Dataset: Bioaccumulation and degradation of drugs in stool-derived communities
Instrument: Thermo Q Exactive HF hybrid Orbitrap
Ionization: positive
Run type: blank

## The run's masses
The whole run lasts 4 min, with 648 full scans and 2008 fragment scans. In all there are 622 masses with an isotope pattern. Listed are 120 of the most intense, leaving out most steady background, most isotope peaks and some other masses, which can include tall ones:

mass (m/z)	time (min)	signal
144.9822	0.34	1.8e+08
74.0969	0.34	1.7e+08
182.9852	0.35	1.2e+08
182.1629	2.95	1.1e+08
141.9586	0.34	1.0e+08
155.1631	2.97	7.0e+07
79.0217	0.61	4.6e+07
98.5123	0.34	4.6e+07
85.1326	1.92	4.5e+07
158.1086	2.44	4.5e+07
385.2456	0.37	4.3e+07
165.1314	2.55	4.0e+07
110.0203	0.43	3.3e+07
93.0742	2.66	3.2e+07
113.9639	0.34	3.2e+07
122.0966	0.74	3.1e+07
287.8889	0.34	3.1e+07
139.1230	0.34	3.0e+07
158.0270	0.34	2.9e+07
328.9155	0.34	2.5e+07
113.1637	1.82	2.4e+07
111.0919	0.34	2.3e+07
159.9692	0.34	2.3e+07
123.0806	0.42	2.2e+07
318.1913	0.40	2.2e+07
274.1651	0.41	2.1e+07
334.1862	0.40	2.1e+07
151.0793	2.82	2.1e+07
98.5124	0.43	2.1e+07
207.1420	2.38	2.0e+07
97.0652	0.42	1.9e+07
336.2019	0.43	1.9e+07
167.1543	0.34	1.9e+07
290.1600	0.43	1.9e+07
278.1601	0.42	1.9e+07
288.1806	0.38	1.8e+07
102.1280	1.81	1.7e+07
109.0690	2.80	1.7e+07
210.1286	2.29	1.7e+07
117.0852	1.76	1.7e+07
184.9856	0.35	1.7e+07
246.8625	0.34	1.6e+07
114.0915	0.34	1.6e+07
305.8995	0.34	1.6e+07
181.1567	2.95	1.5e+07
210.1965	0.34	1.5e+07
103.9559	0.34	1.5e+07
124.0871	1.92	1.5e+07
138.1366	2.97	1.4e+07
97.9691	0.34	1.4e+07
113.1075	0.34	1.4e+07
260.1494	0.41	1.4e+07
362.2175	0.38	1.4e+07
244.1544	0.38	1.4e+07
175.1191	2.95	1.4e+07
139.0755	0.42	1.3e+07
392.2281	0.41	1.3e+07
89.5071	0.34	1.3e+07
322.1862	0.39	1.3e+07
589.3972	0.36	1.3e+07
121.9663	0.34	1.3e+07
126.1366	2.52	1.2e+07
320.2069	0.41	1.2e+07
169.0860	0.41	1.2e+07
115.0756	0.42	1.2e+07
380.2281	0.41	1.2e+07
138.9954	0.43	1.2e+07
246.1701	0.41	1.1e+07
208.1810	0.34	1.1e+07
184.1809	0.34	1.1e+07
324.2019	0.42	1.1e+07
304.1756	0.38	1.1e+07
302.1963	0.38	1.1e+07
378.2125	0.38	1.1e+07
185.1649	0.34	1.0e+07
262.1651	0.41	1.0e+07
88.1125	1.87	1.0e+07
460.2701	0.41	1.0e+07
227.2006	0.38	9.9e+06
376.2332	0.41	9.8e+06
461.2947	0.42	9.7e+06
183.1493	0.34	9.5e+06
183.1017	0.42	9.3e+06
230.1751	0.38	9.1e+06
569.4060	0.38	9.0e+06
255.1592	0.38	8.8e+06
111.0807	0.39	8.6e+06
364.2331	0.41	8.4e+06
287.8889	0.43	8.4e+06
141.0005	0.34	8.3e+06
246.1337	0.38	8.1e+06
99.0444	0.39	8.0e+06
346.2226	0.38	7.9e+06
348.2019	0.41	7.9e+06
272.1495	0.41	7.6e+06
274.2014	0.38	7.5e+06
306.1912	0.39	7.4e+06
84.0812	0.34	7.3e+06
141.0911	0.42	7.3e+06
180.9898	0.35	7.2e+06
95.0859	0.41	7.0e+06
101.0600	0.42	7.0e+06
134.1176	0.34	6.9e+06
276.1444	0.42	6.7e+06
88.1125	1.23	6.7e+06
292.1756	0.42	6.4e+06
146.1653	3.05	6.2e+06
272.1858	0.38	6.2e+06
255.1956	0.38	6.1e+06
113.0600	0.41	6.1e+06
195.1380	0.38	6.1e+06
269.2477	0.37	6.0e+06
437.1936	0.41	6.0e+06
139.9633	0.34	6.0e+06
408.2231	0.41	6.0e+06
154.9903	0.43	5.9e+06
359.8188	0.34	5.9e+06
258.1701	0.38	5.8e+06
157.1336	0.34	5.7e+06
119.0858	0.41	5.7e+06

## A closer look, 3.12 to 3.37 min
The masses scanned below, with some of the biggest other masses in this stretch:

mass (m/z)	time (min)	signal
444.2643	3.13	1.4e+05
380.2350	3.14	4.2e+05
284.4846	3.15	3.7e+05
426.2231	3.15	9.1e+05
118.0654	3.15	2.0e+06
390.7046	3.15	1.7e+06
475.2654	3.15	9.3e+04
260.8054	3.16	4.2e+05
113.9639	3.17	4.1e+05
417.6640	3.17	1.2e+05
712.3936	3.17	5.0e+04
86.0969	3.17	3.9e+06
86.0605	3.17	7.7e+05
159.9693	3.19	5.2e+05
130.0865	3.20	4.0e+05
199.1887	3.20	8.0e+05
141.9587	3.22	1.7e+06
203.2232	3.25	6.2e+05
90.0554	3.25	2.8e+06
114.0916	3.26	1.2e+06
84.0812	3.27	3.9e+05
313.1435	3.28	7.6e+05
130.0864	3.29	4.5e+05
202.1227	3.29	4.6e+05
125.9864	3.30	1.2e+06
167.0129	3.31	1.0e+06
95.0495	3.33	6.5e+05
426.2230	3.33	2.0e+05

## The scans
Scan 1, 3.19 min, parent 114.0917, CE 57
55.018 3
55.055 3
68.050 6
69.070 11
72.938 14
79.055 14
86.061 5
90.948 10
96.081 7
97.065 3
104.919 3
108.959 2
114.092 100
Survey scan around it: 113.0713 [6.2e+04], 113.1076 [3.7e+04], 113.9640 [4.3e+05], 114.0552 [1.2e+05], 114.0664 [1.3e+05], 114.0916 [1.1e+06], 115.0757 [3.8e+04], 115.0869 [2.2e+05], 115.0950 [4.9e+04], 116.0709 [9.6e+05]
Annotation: Likely formula C6H11NO ([M+H]+, ion C6H12NO+). Confidence 0.72.
Chance of each structure for C6H11NO [M+H]+: 0.21 Caprolactam, OC1=NCCCCC1 | 0.03 cyclopentanecarboxamide, NC(=O)C1CCCC1 | 0.03 2-hydroxyhexanenitrile, CCCCC(O)C#N | 0.73 something else
Fragment ions: 114.092 = precursor | 97.065 = C6H9O+ loss of NH3 | 96.081 = C6H10N+ loss of H2O | 86.061 = C4H8NO+ loss of C2H4 | 79.055 = C6H7+ loss of H2O + NH3 | 69.070 = C5H9+ loss of CH3NO | 68.050 = C4H6N+ loss of C2H6O | 55.055 = C4H7+ loss of C2H5NO | 55.018 = C3H3O+ loss of C3H9N

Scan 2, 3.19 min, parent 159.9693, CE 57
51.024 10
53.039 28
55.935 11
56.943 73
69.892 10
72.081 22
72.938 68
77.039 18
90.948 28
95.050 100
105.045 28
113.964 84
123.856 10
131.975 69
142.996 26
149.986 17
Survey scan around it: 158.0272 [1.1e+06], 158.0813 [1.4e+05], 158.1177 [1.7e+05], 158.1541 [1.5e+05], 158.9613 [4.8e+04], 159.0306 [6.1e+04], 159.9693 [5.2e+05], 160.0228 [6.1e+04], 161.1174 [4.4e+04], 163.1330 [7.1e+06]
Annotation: Reads as iron adduct ion (FeC3H6NO3+). Confidence 0.97.

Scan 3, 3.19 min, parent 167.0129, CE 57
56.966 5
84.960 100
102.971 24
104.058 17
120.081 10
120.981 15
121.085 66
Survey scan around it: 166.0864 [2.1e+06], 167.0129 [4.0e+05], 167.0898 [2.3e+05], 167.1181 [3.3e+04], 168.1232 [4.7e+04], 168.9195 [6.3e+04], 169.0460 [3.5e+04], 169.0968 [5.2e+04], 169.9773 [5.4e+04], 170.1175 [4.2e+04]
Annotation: Reads as inorganic or metal-containing ion. This scan alone may not settle the call. Confidence 0.78.

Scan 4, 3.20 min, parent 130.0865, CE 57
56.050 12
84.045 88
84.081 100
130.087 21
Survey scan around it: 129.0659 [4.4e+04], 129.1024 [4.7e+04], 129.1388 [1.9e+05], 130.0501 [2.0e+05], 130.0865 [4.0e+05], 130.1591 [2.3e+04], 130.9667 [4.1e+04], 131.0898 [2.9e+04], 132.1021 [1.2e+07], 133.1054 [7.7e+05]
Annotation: [M+H]+ of C6H11NO2; best candidate, uncertain: Pipecolic acid, O=C(O)C1CCCCN1. Confidence 0.70. Class: Carboxylic acids and derivatives.
Chance of each structure for C6H11NO2 [M+H]+: 0.70 Pipecolic acid, O=C(O)C1CCCCN1 | 0.30 something else
Fragment ions: 130.087 = precursor | 84.081 = C5H10N+ loss of CH2O2 | 84.045 = C4H6NO+ loss of C2H6O | 56.050 = C3H6N+ loss of C3H6O2

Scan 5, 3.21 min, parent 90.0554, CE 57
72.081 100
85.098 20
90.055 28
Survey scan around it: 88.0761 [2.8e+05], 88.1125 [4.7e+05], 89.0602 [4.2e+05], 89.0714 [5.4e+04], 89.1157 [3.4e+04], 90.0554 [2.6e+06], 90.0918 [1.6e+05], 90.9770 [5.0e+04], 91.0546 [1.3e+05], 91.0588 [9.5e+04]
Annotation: Ion formula C3H8NO2+; adduct and structure open. This scan alone may not settle the call. Some main peaks are unassigned, so the spectrum may be mixed.

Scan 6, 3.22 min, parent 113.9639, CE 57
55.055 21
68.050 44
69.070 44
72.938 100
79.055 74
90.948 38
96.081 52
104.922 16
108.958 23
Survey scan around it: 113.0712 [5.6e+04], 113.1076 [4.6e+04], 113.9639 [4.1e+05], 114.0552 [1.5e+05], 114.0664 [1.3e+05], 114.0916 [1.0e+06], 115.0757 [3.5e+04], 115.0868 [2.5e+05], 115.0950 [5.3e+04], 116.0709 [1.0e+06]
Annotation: Reads as iron adduct ion (FeC2H4NO+). Confidence 0.97. The spectrum may be mixed.

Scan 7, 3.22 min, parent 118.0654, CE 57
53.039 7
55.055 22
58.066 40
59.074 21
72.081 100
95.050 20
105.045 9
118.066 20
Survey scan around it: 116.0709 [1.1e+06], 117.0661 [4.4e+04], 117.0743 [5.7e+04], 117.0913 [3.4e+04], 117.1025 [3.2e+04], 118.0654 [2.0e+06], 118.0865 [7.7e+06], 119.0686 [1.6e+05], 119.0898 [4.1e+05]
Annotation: Ion formula C8H8N+; adduct and structure open. The spectrum may be mixed.

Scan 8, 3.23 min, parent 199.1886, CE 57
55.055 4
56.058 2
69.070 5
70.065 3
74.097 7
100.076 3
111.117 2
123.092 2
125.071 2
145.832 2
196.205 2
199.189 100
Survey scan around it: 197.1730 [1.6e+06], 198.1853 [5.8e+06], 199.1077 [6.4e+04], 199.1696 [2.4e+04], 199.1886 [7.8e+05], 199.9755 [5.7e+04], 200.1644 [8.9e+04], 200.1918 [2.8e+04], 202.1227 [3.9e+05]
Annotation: [M+H]+ of C12H23NO; best candidate, uncertain: Azacyclotridecan-2-one, O=C1CCCCCCCCCCCN1. What was isolated is the M+1 isotope of that ion. Confidence 0.69.

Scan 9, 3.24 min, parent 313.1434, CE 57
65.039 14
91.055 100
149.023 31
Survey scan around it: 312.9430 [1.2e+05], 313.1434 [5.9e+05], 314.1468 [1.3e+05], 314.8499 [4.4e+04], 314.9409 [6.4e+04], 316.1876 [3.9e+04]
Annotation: [M+H]+ of C19H20O4; probably Benzyl butyl phthalate, CCCCOC(=O)c1ccccc1C(=O)OCc1ccccc1 or a near isomer. Confidence 0.84. Class: Benzene and substituted derivatives.
Fragment ions: 149.023 = C8H5O3+ loss of C11H16O | 91.055 = C7H7+ | 65.039 = C5H5+

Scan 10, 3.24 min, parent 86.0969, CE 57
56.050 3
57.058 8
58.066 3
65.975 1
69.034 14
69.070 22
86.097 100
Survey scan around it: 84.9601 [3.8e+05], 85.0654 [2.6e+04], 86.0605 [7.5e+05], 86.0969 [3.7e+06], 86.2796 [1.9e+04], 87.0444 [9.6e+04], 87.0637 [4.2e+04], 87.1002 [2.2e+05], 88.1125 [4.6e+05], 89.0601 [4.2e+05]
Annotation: Likely formula C5H11N ([M+H]+, ion C5H12N+). Confidence 0.79.
Chance of each structure for C5H11N [M+H]+: 0.15 pentan-2-imine, CCCC(C)=N | 0.10 Piperidine, C1CCNCC1 | 0.75 something else
Fragment ions: 86.097 = precursor | 69.070 = C5H9+ loss of NH3 | 58.066 = C3H8N+ loss of C2H4 | 56.050 = C3H6N+ loss of C2H6

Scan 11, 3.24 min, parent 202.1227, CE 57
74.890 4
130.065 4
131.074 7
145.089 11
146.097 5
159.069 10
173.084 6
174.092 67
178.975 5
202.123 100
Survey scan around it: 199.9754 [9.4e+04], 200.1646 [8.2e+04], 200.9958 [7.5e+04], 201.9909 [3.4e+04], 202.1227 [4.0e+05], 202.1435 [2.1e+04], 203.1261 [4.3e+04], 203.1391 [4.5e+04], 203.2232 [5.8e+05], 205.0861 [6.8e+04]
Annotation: [M+H]+ of C13H15NO; best candidate, uncertain: 6-ethoxy-2,4-dimethylquinoline, CCOc1ccc2nc(C)cc(C)c2c1. Confidence 0.67. Class: Quinolines and derivatives.
Chance of each structure for C13H15NO [M+H]+: 0.67 6-ethoxy-2,4-dimethylquinoline, CCOc1ccc2nc(C)cc(C)c2c1 | 0.33 something else
Fragment ions: 202.123 = precursor | 174.092 = C11H12NO+ loss of C2H4 | 159.069 = C10H9NO+• | 146.097 = C10H12N+ loss of C3H4O | 145.089 = C10H11N+• | 131.074 = C9H9N+• | 130.065 = C9H8N+ loss of C4H8O

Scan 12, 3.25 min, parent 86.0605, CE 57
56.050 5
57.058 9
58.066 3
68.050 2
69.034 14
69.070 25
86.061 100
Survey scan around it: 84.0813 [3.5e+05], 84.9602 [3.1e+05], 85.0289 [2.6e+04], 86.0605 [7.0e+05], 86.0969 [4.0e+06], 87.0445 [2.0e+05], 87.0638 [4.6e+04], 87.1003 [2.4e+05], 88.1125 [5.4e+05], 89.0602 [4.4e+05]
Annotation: Likely formula C4H7NO ([M+H]+, ion C4H8NO+). Confidence 0.95. The spectrum may be mixed.
Chance of each structure: 0.12 2-Pyrrolidinone, OC1=NCCC1 as [M+H]+ | 0.04 gamma-Aminobutyric acid, NCCCC(=O)O as [M+H-H2O]+ | 0.84 something else
Fragment ions: 86.061 = precursor | 69.034 = C4H5O+ loss of NH3 | 68.050 = C4H6N+ loss of H2O | 58.066 = C3H8N+ loss of CO | 56.050 = C3H6N+ loss of CH2O

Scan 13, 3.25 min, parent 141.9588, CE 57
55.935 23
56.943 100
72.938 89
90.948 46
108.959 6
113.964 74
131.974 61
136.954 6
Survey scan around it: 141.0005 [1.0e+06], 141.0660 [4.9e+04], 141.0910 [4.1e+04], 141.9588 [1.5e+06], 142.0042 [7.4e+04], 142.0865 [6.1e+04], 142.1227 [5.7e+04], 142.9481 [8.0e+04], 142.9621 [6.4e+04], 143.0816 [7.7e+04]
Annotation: Reads as inorganic or metal-containing ion. Confidence 0.80.

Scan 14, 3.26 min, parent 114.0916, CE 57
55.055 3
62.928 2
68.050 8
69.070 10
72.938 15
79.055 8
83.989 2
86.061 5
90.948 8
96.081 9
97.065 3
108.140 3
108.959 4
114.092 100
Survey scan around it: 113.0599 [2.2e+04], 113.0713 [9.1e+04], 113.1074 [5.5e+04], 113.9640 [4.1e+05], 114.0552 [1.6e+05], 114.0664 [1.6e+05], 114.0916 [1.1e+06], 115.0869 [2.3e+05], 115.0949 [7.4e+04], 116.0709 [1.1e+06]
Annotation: Likely formula C6H11NO ([M+H]+, ion C6H12NO+). Confidence 0.72.
Chance of each structure for C6H11NO [M+H]+: 0.21 Caprolactam, OC1=NCCCCC1 | 0.03 cyclopentanecarboxamide, NC(=O)C1CCCC1 | 0.03 2-hydroxyhexanenitrile, CCCCC(O)C#N | 0.73 something else
Fragment ions: 114.092 = precursor | 97.065 = C6H9O+ loss of NH3 | 96.081 = C6H10N+ loss of H2O | 86.061 = C4H8NO+ loss of C2H4 | 79.055 = C6H7+ loss of H2O + NH3 | 69.070 = C5H9+ loss of CH3NO | 68.050 = C4H6N+ loss of C2H6O | 55.055 = C4H7+ loss of C2H5NO

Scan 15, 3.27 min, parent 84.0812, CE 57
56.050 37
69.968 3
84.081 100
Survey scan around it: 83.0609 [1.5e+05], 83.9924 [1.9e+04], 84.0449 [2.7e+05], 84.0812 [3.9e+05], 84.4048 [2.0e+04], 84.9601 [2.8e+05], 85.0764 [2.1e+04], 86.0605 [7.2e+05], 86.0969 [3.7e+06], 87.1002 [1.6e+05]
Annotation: Ion formula probably C5H10N+. Confidence 0.52.
Fragment ions: 84.081 = precursor | 56.050 = C3H6N+ loss of C2H4

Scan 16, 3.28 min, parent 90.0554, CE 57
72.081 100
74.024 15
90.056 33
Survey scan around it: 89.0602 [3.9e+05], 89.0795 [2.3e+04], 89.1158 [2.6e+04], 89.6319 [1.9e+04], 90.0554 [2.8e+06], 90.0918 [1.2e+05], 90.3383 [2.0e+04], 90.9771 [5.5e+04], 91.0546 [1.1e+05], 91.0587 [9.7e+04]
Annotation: Ion formula C3H8NO2+; adduct and structure open. This scan alone may not settle the call.

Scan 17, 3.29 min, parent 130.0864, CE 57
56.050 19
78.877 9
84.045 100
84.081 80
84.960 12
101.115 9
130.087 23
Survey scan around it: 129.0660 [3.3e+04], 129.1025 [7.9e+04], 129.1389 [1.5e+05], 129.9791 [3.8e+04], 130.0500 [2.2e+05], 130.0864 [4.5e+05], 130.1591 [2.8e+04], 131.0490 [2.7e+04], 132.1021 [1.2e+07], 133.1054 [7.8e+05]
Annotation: [M+H]+ of C6H11NO2; best candidate, uncertain: Pipecolic acid, O=C(O)C1CCCCN1. Confidence 0.68. Class: Carboxylic acids and derivatives.
Chance of each structure for C6H11NO2 [M+H]+: 0.68 Pipecolic acid, O=C(O)C1CCCCN1 | 0.32 something else
Fragment ions: 130.087 = precursor | 84.081 = C5H10N+ loss of CH2O2 | 84.045 = C4H6NO+ loss of C2H6O | 56.050 = C3H6N+ loss of C3H6O2

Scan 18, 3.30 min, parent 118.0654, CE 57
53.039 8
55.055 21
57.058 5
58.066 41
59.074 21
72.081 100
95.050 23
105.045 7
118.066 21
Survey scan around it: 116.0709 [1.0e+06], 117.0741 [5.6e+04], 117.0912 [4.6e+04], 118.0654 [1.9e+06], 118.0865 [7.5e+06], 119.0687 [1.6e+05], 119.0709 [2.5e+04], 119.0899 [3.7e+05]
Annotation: Ion formula C8H8N+; adduct and structure open. The spectrum may be mixed.

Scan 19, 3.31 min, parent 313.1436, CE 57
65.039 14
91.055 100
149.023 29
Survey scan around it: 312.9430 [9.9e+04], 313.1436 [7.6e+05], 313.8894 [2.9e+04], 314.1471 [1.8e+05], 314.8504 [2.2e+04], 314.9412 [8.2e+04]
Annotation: [M+H]+ of C19H20O4; probably Benzyl butyl phthalate, CCCCOC(=O)c1ccccc1C(=O)OCc1ccccc1 or a near isomer. Confidence 0.85. Class: Benzene and substituted derivatives.
Fragment ions: 149.023 = C8H5O3+ loss of C11H16O | 91.055 = C7H7+ | 65.039 = C5H5+

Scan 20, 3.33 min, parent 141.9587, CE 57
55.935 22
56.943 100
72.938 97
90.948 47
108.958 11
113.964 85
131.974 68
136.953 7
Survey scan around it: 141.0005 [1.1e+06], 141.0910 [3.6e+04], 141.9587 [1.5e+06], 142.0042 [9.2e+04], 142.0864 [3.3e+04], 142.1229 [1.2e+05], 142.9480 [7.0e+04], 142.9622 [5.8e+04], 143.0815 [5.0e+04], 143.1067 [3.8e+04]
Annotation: Reads as inorganic or metal-containing ion. Confidence 0.80.

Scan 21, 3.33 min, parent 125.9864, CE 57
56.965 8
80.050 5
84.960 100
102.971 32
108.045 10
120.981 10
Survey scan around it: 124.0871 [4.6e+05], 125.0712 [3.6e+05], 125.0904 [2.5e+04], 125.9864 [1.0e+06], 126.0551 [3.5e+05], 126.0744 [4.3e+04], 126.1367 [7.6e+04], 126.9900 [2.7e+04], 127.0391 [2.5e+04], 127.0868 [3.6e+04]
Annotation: Reads as calcium adduct ion (CaC3H4NO2+). Confidence 0.65.

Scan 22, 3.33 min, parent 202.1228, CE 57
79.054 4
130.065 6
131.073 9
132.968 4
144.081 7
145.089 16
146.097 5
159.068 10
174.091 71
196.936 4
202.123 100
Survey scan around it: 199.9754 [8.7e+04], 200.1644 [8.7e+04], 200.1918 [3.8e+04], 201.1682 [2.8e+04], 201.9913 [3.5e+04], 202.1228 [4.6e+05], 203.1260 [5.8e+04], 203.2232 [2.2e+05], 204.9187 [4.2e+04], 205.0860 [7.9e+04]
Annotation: [M+H]+ of C13H15NO; best candidate, uncertain: 6-ethoxy-2,4-dimethylquinoline, CCOc1ccc2nc(C)cc(C)c2c1. Confidence 0.66.
Chance of each structure for C13H15NO [M+H]+: 0.66 6-ethoxy-2,4-dimethylquinoline, CCOc1ccc2nc(C)cc(C)c2c1 | 0.34 something else
Fragment ions: 202.123 = precursor | 174.091 = C11H12NO+ loss of C2H4 | 159.068 = C10H9NO+• | 146.097 = C10H12N+ loss of C3H4O | 145.089 = C10H11N+• | 144.081 = C10H10N+ loss of C3H6O | 131.073 = C9H9N+• | 130.065 = C9H8N+ loss of C4H8O | 79.054 = C6H7+ loss of C7H9NO

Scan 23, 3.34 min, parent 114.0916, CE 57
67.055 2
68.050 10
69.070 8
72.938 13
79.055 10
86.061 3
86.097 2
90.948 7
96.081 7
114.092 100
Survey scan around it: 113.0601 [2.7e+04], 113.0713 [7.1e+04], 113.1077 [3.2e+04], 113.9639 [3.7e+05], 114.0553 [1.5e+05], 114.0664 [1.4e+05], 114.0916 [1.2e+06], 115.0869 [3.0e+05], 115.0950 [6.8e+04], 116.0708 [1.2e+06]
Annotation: [M+H]+ of C6H11NO; best candidate, uncertain: Caprolactam, OC1=NCCCCC1. Confidence 0.66.
Chance of each structure: 0.66 Caprolactam, OC1=NCCCCC1 as [M+H]+ | 0.04 Aminocaproic acid, NCCCCCC(=O)O as [M+H-H2O]+ | 0.30 something else
Fragment ions: 114.092 = precursor | 96.081 = C6H10N+ loss of H2O | 86.097 = C5H12N+ loss of CO | 86.061 = C4H8NO+ loss of C2H4 | 79.055 = C6H7+ loss of H2O + NH3 | 69.070 = C5H9+ loss of CH3NO | 68.050 = C4H6N+ loss of C2H6O | 67.055 = C5H7+ loss of CH5NO

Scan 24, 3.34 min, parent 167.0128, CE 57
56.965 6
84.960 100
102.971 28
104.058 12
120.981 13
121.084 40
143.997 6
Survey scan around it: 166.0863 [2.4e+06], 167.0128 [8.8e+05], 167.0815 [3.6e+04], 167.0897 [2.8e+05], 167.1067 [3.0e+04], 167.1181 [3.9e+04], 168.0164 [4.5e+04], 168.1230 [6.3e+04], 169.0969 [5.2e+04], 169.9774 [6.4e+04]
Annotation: Reads as inorganic or metal-containing ion. This scan alone may not settle the call. Confidence 0.78.

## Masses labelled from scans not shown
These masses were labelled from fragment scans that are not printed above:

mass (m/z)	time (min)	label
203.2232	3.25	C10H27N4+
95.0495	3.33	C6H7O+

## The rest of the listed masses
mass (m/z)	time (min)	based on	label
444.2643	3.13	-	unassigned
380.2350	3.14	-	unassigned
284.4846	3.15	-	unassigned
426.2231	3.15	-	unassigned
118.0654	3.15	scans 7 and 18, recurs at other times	probably C8H8N+ (the spectrum may be mixed) (perhaps background, or a peak's tail)
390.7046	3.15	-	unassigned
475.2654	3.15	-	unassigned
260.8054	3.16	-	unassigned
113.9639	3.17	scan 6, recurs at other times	probably an iron adduct ion (perhaps background, or a peak's tail)
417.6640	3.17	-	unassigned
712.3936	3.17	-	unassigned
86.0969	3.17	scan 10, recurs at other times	probably C5H11N [M+H]+ (perhaps background, or a peak's tail)
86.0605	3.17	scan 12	probably C4H7NO [M+H]+ (the spectrum may be mixed)
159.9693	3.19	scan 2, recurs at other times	probably an iron adduct ion (perhaps background, or a peak's tail)
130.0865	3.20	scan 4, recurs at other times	tentatively Pipecolic acid, C6H11NO2 [M+H]+ (perhaps background, or a peak's tail)
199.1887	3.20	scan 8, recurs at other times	perhaps an isotope peak of C12H24NO+ (perhaps background, or a peak's tail)
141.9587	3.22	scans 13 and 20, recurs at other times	probably an inorganic or metal-containing ion (perhaps background, or a peak's tail)
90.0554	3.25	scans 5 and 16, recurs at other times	probably C3H8NO2+ (the spectrum may be mixed) (perhaps background, or a peak's tail)
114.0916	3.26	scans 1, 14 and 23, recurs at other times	tentatively Caprolactam, C6H11NO [M+H]+, usually a lab contaminant (perhaps background, or a peak's tail)
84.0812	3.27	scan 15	tentatively C5H10N+
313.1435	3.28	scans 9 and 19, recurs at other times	likely Benzyl butyl phthalate or an isomer, C19H20O4 [M+H]+, usually a lab contaminant (perhaps background, or a peak's tail)
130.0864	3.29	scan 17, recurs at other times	tentatively Pipecolic acid, C6H11NO2 [M+H]+ (perhaps background, or a peak's tail)
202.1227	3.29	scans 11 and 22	tentatively 6-ethoxy-2,4-dimethylquinoline, C13H15NO [M+H]+
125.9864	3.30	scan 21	probably a calcium adduct ion
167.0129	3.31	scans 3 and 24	probably an inorganic or metal-containing ion
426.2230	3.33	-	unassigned